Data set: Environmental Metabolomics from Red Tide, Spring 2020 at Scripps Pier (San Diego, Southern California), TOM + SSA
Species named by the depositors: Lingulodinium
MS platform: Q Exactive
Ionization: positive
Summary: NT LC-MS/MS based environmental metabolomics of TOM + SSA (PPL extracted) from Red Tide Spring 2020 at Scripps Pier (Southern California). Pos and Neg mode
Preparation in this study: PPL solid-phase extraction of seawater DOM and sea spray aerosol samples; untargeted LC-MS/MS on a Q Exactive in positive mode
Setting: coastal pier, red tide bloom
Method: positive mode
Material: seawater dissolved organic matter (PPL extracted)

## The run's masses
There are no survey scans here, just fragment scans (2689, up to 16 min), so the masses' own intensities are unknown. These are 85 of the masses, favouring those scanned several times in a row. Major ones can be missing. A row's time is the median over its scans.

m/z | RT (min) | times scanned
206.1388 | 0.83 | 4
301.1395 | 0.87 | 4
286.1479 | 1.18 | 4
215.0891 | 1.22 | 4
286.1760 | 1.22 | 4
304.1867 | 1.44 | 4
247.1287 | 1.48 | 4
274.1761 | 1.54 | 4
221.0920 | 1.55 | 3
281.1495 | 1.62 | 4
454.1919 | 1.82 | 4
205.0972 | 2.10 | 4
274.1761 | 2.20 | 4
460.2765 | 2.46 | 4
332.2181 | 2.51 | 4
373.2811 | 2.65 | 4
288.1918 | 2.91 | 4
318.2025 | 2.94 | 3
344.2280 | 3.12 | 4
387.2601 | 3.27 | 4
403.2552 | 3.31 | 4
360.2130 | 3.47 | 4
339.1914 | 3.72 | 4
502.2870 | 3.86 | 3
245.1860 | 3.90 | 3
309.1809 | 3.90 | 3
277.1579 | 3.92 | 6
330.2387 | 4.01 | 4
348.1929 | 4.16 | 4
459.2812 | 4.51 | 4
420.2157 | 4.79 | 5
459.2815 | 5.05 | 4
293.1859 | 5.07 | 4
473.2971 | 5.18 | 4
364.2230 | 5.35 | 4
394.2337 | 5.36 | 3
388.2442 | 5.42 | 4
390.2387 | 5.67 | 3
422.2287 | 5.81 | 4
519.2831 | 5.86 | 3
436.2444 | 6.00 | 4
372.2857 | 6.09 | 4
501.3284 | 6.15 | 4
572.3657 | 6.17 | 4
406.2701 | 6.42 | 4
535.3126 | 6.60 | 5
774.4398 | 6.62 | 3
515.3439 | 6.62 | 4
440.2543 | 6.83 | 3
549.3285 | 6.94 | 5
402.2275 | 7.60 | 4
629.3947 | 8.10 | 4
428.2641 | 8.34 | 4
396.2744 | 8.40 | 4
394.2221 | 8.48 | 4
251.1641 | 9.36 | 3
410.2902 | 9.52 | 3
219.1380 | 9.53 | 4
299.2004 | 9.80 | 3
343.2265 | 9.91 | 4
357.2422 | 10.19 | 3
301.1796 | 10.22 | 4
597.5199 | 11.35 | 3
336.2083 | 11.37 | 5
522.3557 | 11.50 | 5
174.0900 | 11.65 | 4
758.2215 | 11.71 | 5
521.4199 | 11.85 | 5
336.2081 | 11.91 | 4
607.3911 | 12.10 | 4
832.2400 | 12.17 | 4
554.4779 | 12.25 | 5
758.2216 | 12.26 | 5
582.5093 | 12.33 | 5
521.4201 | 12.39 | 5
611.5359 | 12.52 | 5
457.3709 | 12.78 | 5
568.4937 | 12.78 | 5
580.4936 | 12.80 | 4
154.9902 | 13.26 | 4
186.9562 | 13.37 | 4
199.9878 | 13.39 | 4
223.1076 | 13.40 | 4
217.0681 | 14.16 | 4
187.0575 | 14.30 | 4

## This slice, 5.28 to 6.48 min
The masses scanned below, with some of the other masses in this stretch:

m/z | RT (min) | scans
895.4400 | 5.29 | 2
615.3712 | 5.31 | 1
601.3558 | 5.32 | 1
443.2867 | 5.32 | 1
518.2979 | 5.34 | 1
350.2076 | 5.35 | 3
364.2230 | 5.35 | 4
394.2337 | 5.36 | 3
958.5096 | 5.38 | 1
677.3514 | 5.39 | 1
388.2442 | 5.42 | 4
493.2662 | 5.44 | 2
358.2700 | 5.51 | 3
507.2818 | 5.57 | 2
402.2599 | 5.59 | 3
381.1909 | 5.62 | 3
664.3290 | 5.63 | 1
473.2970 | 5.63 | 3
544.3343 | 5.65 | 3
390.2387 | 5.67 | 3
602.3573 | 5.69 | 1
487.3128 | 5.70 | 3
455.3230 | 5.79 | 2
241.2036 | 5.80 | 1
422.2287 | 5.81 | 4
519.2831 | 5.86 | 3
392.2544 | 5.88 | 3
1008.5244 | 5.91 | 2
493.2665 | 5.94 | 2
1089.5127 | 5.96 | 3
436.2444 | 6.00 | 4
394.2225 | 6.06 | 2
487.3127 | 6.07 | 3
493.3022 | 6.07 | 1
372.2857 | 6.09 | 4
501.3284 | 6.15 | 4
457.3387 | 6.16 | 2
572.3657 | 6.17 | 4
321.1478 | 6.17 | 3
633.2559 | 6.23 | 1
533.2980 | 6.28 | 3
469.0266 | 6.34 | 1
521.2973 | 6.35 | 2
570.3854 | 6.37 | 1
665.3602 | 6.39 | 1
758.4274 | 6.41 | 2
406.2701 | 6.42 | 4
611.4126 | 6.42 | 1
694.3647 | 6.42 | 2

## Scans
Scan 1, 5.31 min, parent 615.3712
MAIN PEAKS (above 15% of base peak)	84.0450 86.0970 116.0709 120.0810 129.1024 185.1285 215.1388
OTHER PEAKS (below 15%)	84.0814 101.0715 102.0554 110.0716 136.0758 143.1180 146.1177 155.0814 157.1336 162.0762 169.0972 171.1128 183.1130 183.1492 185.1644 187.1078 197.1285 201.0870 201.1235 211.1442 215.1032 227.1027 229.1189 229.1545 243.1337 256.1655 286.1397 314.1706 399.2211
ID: By mass alone: 171.1128 C8H15N2O2+, 169.0972 C8H13N2O2+, 162.0762 C6H12NO4+, 157.1336 C8H17N2O+, 155.0814 C7H11N2O2+, 146.1177 C7H16NO2+, 143.1180 C7H15N2O+, 136.0758 C8H10NO+, 129.1024 C6H13N2O+, 116.0709 C5H10NO2+, 110.0716 C5H8N3+, 102.0554 C4H8NO2+, 101.0715 C4H9N2O+, 86.0970 C5H12N+, 84.0814 C5H10N+, 84.0450 C4H6NO+. Commonly read as 86.0970 (leucine or isoleucine immonium), 84.0450 (glutamate or glutamine fragment), though other structures fit. Formula candidates: C28H51N6O9+, score 0.33. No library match.

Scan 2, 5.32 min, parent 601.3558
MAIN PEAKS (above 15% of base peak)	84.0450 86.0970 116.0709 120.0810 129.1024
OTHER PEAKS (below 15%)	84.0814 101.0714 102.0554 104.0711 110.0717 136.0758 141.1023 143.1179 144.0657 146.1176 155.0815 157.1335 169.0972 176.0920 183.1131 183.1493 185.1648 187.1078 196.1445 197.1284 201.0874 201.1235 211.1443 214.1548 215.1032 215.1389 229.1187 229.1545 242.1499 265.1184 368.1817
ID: C27H49N6O9+; most likely C27H48N6O9 as [M+H]+. No structure assigned. This scan alone may not settle the call.
Peak assignments:
368.1817 C17H26N3O6+
265.1184 C13H17N2O4+
242.1499 C11H20N3O3+
229.1545 C11H21N2O3+
229.1187 C10H17N2O4+
215.1389 C10H19N2O3+
215.1032 C9H15N2O4+
214.1548 C10H20N3O2+
211.1443 C11H19N2O2+
201.1235 C9H17N2O3+
201.0874 C8H13N2O4+
197.1284 C10H17N2O2+
196.1445 C10H18N3O+
187.1078 C8H15N2O3+
185.1648 C10H21N2O+
183.1493 C10H19N2O+
183.1131 C9H15N2O2+
176.0920 C7H14NO4+
169.0972 C8H13N2O2+
157.1335 C8H17N2O+
155.0815 C7H11N2O2+
146.1176 C7H16NO2+
144.0657 C6H10NO3+
143.1179 C7H15N2O+
141.1023 C7H13N2O+
136.0758 C8H10NO+
129.1024 C6H13N2O+
116.0709 C5H10NO2+
110.0717 C5H8N3+
104.0711 C4H10NO2+
102.0554 C4H8NO2+
101.0714 C4H9N2O+
86.0970 C5H12N+
84.0814 C5H10N+
84.0450 C4H6NO+

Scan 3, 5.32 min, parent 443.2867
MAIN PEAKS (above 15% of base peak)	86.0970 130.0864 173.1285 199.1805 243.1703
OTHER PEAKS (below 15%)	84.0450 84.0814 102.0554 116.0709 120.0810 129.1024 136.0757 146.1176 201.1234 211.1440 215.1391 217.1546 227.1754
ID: Ion formula probably C21H39N4O6+. Another ion of the same compound would help confirm this.
Peak assignments:
243.1703 C12H23N2O3+
227.1754 C12H23N2O2+
217.1546 C10H21N2O3+
215.1391 C10H19N2O3+
211.1440 C11H19N2O2+
201.1234 C9H17N2O3+
199.1805 C11H23N2O+
173.1285 C8H17N2O2+
146.1176 C7H16NO2+
136.0757 C8H10NO+
130.0864 C6H12NO2+
129.1024 C6H13N2O+
116.0709 C5H10NO2+
102.0554 C4H8NO2+
86.0970 C5H12N+
84.0814 C5H10N+
84.0450 C4H6NO+

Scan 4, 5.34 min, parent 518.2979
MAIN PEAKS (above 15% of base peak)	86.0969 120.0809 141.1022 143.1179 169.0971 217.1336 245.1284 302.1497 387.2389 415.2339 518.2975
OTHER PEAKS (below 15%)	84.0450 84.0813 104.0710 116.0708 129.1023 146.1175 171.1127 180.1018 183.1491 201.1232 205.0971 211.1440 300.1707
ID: By mass alone: 171.1127 C8H15N2O2+, 169.0971 C8H13N2O2+, 143.1179 C7H15N2O+, 141.1022 C7H13N2O+, 116.0708 C5H10NO2+, 104.0710 C4H10NO2+, 86.0969 C5H12N+, 84.0813 C5H10N+, 84.0450 C4H6NO+. Commonly read as 86.0969 (leucine or isoleucine immonium), though other structures fit. Formula: undetermined. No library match.

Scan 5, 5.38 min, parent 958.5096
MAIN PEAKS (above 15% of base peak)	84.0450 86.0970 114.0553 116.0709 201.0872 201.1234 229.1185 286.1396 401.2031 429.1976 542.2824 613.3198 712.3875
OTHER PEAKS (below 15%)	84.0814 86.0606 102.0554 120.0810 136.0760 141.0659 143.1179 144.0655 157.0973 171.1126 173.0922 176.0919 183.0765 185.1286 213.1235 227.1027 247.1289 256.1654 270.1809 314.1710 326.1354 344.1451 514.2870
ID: By mass alone: 173.0922 C7H13N2O3+, 171.1126 C8H15N2O2+, 157.0973 C7H13N2O2+, 144.0655 C6H10NO3+, 143.1179 C7H15N2O+, 141.0659 C6H9N2O2+, 136.0760 C8H10NO+, 116.0709 C5H10NO2+, 114.0553 C5H8NO2+, 102.0554 C4H8NO2+, 86.0970 C5H12N+, 86.0606 C4H8NO+, 84.0814 C5H10N+. Commonly read as 86.0970 (leucine or isoleucine immonium), though other structures fit. Formula: undetermined. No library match.

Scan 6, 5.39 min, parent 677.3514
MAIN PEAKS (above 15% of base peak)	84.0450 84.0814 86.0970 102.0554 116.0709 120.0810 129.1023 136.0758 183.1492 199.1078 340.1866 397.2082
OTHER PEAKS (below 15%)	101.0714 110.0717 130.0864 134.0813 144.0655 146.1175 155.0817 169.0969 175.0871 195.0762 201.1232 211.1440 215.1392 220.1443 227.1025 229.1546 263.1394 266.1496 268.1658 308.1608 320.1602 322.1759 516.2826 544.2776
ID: By mass alone: 146.1175 C7H16NO2+, 144.0655 C6H10NO3+, 136.0758 C8H10NO+, 134.0813 C5H12NO3+, 130.0864 C6H12NO2+, 129.1023 C6H13N2O+, 116.0709 C5H10NO2+, 110.0717 C5H8N3+, 102.0554 C4H8NO2+, 101.0714 C4H9N2O+, 86.0970 C5H12N+, 84.0814 C5H10N+, 84.0450 C4H6NO+. Commonly read as 136.0758 (tyrosine immonium), 86.0970 (leucine or isoleucine immonium), 84.0814 (lysine or pipecolate immonium), though other structures fit. Formula: undetermined. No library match.

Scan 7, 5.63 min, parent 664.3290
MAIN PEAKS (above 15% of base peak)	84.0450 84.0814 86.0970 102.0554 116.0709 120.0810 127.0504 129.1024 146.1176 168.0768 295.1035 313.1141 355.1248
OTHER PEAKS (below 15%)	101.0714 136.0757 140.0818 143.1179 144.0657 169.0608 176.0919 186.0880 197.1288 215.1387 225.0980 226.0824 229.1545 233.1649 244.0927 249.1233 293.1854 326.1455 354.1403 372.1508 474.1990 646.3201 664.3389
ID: Precursor loses H2O to 646.3201. Formula candidates: C29H50N3O14+, score 0.78. Top candidate: [M+H]+ of C29H49N3O14. Assuming C29H50N3O14+: fragments: 646.3201 C29H48N3O13+, 474.1990 C21H32NO11+, 372.1508 C13H26NO11+, 355.1248 C13H23O11+, 354.1403 C13H24NO10+, 326.1455 C12H24NO9+, 313.1141 C11H21O10+, 295.1035 C11H19O9+, 293.1854 C16H25N2O3+, 249.1233 C13H17N2O3+, 244.0927 C9H14N3O5+, 233.1649 C14H21N2O+, 229.1545 C11H21N2O3+, 226.0824 C9H12N3O4+, 225.0980 C8H17O7+, 215.1387 C10H19N2O3+, 197.1288 C10H17N2O2+, 186.0880 C7H12N3O3+, 176.0919 C7H14NO4+, 169.0608 C7H9N2O3+, 168.0768 C7H10N3O2+, 146.1176 C7H16NO2+, 144.0657 C6H10NO3+, 143.1179 C7H15N2O+, 140.0818 C6H10N3O+, 136.0757 C8H10NO+, 129.1024 C6H13N2O+, 127.0504 C5H7N2O2+, 116.0709 C5H10NO2+, 102.0554 C4H8NO2+, 101.0714 C4H9N2O+, 86.0970 C5H12N+, 84.0814 C5H10N+, 84.0450 C4H6NO+. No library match.

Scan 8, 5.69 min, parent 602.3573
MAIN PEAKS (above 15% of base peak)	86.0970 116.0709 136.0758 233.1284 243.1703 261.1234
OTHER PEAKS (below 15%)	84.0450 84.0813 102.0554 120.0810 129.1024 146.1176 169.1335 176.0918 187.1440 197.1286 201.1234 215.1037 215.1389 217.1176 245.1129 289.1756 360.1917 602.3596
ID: By mass alone: 169.1335 C9H17N2O+, 146.1176 C7H16NO2+, 136.0758 C8H10NO+, 116.0709 C5H10NO2+, 102.0554 C4H8NO2+, 86.0970 C5H12N+, 84.0450 C4H6NO+. Commonly read as 136.0758 (tyrosine immonium), 86.0970 (leucine or isoleucine immonium), though other structures fit. Formula: undetermined. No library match.

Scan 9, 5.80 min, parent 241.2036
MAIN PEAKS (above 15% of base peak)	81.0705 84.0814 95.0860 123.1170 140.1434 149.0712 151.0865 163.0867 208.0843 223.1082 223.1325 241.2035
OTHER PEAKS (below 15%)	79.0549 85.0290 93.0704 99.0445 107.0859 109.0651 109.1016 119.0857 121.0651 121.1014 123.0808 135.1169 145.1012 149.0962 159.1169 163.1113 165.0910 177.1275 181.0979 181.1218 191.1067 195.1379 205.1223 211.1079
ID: By mass alone: 140.1434 C9H18N+, 84.0814 C5H10N+. Commonly read as 84.0814 (lysine or pipecolate immonium), though other structures fit. Formula: undetermined. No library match.

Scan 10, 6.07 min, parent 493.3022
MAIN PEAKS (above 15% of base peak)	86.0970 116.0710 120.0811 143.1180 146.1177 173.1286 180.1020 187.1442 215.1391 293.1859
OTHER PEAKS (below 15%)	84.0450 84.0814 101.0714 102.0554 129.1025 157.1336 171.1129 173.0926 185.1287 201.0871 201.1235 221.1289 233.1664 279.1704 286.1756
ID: C25H41N4O6+; most likely C25H40N4O6 as [M+H]+. No structure assigned.
Peak assignments:
293.1859 C16H25N2O3+
286.1756 C13H24N3O4+
279.1704 C15H23N2O3+
221.1289 C12H17N2O2+
215.1391 C10H19N2O3+
201.1235 C9H17N2O3+
201.0871 C8H13N2O4+
187.1442 C9H19N2O2+
185.1287 C9H17N2O2+
180.1020 C10H14NO2+
173.1286 C8H17N2O2+
173.0926 C7H13N2O3+
171.1129 C8H15N2O2+
157.1336 C8H17N2O+
146.1177 C7H16NO2+
143.1180 C7H15N2O+
129.1025 C6H13N2O+
116.0710 C5H10NO2+
102.0554 C4H8NO2+
101.0714 C4H9N2O+
86.0970 C5H12N+
84.0814 C5H10N+
84.0450 C4H6NO+

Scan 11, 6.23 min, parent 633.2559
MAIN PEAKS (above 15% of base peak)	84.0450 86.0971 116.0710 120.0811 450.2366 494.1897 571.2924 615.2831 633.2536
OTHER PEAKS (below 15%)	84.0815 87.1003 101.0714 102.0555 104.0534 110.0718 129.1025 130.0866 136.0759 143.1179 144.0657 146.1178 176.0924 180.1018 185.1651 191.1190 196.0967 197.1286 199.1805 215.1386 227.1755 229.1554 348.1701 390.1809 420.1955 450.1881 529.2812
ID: By mass alone: 146.1178 C7H16NO2+, 144.0657 C6H10NO3+, 143.1179 C7H15N2O+, 136.0759 C8H10NO+, 130.0866 C6H12NO2+, 129.1025 C6H13N2O+, 116.0710 C5H10NO2+, 110.0718 C5H8N3+, 102.0555 C4H8NO2+, 101.0714 C4H9N2O+, 86.0971 C5H12N+, 84.0450 C4H6NO+. Commonly read as 86.0971 (leucine or isoleucine immonium), 84.0450 (glutamate or glutamine fragment), though other structures fit. Formula: undetermined. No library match.

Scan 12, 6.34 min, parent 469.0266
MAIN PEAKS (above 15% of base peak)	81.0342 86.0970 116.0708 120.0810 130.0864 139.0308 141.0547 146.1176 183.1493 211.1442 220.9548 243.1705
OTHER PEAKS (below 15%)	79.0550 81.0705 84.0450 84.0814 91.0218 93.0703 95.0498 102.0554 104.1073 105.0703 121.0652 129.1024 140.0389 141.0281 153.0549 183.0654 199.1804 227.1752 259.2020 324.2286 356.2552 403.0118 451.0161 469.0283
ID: Precursor loses H2O to 451.0161. By mass alone: 153.0549 C8H9O3+, 146.1176 C7H16NO2+, 141.0547 C7H9O3+, 130.0864 C6H12NO2+, 129.1024 C6H13N2O+, 121.0652 C8H9O+, 116.0708 C5H10NO2+, 105.0703 C8H9+, 104.1073 C5H14NO+, 102.0554 C4H8NO2+, 95.0498 C6H7O+, 93.0703 C7H9+, 86.0970 C5H12N+. Commonly read as 86.0970 (leucine or isoleucine immonium), though other structures fit. Formula: undetermined. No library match.

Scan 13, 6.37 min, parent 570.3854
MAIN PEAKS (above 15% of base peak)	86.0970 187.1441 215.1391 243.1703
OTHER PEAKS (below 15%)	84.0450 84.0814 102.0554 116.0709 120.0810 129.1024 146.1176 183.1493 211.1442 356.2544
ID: By mass alone: 146.1176 C7H16NO2+, 129.1024 C6H13N2O+, 116.0709 C5H10NO2+, 86.0970 C5H12N+, 84.0450 C4H6NO+. Commonly read as 86.0970 (leucine or isoleucine immonium), though other structures fit. Formula candidates: C28H52N5O7+, score 0.23. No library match.

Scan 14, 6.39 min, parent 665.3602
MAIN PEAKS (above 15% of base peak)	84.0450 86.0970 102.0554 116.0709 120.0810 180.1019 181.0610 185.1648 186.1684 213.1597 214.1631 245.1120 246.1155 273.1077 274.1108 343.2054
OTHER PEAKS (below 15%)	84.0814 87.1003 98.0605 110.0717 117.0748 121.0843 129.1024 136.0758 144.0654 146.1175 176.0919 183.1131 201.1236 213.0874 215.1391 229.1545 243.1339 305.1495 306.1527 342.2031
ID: By mass alone: 146.1175 C7H16NO2+, 144.0654 C6H10NO3+, 136.0758 C8H10NO+, 129.1024 C6H13N2O+, 116.0709 C5H10NO2+, 110.0717 C5H8N3+, 102.0554 C4H8NO2+, 98.0605 C5H8NO+, 86.0970 C5H12N+, 84.0814 C5H10N+, 84.0450 C4H6NO+. Commonly read as 86.0970 (leucine or isoleucine immonium), 84.0450 (glutamate or glutamine fragment), though other structures fit. Formula: undetermined. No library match.

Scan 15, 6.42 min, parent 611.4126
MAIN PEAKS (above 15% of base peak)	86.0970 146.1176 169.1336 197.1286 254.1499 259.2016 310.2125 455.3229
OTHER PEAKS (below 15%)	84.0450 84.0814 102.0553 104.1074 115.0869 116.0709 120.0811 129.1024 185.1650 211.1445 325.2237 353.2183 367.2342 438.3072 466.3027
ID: By mass alone: 169.1336 C9H17N2O+, 146.1176 C7H16NO2+, 129.1024 C6H13N2O+, 116.0709 C5H10NO2+, 104.1074 C5H14NO+, 86.0970 C5H12N+, 84.0814 C5H10N+. Commonly read as 86.0970 (leucine or isoleucine immonium), though other structures fit. Formula candidates: C30H55N6O7+, score 0.39. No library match.

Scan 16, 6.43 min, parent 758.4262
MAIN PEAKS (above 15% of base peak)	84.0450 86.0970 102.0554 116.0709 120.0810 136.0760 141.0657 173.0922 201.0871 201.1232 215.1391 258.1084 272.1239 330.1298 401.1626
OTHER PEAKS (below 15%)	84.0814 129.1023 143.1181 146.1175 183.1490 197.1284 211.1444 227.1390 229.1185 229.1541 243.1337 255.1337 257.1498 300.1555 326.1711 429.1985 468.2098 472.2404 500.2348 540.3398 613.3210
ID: Ion formula probably C34H60N7O12+.
Peak assignments:
500.2348 C21H34N5O9+
468.2098 C20H30N5O8+
330.1298 C13H20N3O7+
326.1711 C15H24N3O5+
300.1555 C13H22N3O5+
272.1239 C11H18N3O5+
258.1084 C10H16N3O5+
257.1498 C12H21N2O4+
255.1337 C12H19N2O4+
243.1337 C11H19N2O4+
229.1185 C10H17N2O4+
227.1390 C11H19N2O3+
215.1391 C10H19N2O3+
211.1444 C11H19N2O2+
201.1232 C9H17N2O3+
201.0871 C8H13N2O4+
197.1284 C10H17N2O2+
183.1490 C10H19N2O+
173.0922 C7H13N2O3+
146.1175 C7H16NO2+
143.1181 C7H15N2O+
141.0657 C6H9N2O2+
136.0760 C8H10NO+
129.1023 C6H13N2O+
116.0709 C5H10NO2+
102.0554 C4H8NO2+
86.0970 C5H12N+
84.0814 C5H10N+
84.0450 C4H6NO+

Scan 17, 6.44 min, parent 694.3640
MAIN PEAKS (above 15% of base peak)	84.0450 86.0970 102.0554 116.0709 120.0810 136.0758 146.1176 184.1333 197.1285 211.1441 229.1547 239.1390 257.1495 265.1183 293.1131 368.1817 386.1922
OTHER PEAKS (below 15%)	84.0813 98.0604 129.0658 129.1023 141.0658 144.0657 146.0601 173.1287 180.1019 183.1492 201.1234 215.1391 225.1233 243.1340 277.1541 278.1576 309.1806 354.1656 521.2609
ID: C33H52N5O11+; most likely C33H51N5O11 as [M+H]+. No structure assigned.
Peak assignments:
521.2609 C25H37N4O8+
386.1922 C17H28N3O7+
368.1817 C17H26N3O6+
354.1656 C16H24N3O6+
309.1806 C16H25N2O4+
293.1131 C14H17N2O5+
265.1183 C13H17N2O4+
257.1495 C12H21N2O4+
243.1340 C11H19N2O4+
239.1390 C12H19N2O3+
229.1547 C11H21N2O3+
225.1233 C11H17N2O3+
215.1391 C10H19N2O3+
211.1441 C11H19N2O2+
201.1234 C9H17N2O3+
197.1285 C10H17N2O2+
184.1333 C10H18NO2+
183.1492 C10H19N2O+
180.1019 C10H14NO2+
173.1287 C8H17N2O2+
146.1176 C7H16NO2+
146.0601 C9H8NO+
144.0657 C6H10NO3+
141.0658 C6H9N2O2+
136.0758 C8H10NO+
129.1023 C6H13N2O+
129.0658 C5H9N2O2+
116.0709 C5H10NO2+
102.0554 C4H8NO2+
98.0604 C5H8NO+
86.0970 C5H12N+
84.0813 C5H10N+
84.0450 C4H6NO+

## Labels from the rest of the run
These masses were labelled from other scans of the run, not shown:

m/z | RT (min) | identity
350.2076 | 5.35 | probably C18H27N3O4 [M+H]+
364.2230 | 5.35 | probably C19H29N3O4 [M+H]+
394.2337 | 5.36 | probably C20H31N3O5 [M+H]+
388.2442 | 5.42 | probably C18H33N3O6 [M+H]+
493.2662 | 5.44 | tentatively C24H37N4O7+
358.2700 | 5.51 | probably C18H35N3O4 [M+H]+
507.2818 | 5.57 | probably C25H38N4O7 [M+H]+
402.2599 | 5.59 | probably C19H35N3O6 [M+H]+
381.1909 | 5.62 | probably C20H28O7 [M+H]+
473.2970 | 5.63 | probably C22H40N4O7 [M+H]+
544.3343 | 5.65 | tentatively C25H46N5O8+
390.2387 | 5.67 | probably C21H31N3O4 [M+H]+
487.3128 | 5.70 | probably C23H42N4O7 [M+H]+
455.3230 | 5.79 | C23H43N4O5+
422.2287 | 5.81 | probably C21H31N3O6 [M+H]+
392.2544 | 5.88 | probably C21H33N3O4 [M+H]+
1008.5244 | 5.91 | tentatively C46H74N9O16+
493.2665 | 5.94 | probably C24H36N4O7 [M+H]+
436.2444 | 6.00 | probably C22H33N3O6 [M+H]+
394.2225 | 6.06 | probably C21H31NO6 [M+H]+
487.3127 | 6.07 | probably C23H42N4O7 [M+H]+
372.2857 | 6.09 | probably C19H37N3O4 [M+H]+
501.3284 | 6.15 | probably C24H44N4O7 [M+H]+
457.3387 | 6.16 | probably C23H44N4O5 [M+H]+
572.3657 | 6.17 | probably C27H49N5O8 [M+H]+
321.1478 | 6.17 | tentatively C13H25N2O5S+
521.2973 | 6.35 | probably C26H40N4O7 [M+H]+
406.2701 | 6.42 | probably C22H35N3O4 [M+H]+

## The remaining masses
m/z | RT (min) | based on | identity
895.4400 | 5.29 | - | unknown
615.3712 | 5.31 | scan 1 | unknown
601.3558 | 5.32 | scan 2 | probably C27H48N6O9 [M+H]+
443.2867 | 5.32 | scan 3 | tentatively C21H39N4O6+
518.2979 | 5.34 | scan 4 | unknown
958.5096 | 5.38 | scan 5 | unknown
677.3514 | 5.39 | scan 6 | unknown
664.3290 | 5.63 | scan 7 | unknown
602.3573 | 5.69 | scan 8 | unknown
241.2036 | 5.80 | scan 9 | unknown
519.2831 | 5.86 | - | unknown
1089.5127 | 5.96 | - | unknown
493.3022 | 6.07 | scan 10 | probably C25H40N4O6 [M+H]+
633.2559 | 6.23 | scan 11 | unknown
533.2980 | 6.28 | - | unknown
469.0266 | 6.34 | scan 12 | unknown
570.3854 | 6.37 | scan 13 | unknown
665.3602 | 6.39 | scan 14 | unknown
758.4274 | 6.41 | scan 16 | tentatively C34H60N7O12+
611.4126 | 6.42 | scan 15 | unknown
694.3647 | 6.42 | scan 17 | probably C33H51N5O11 [M+H]+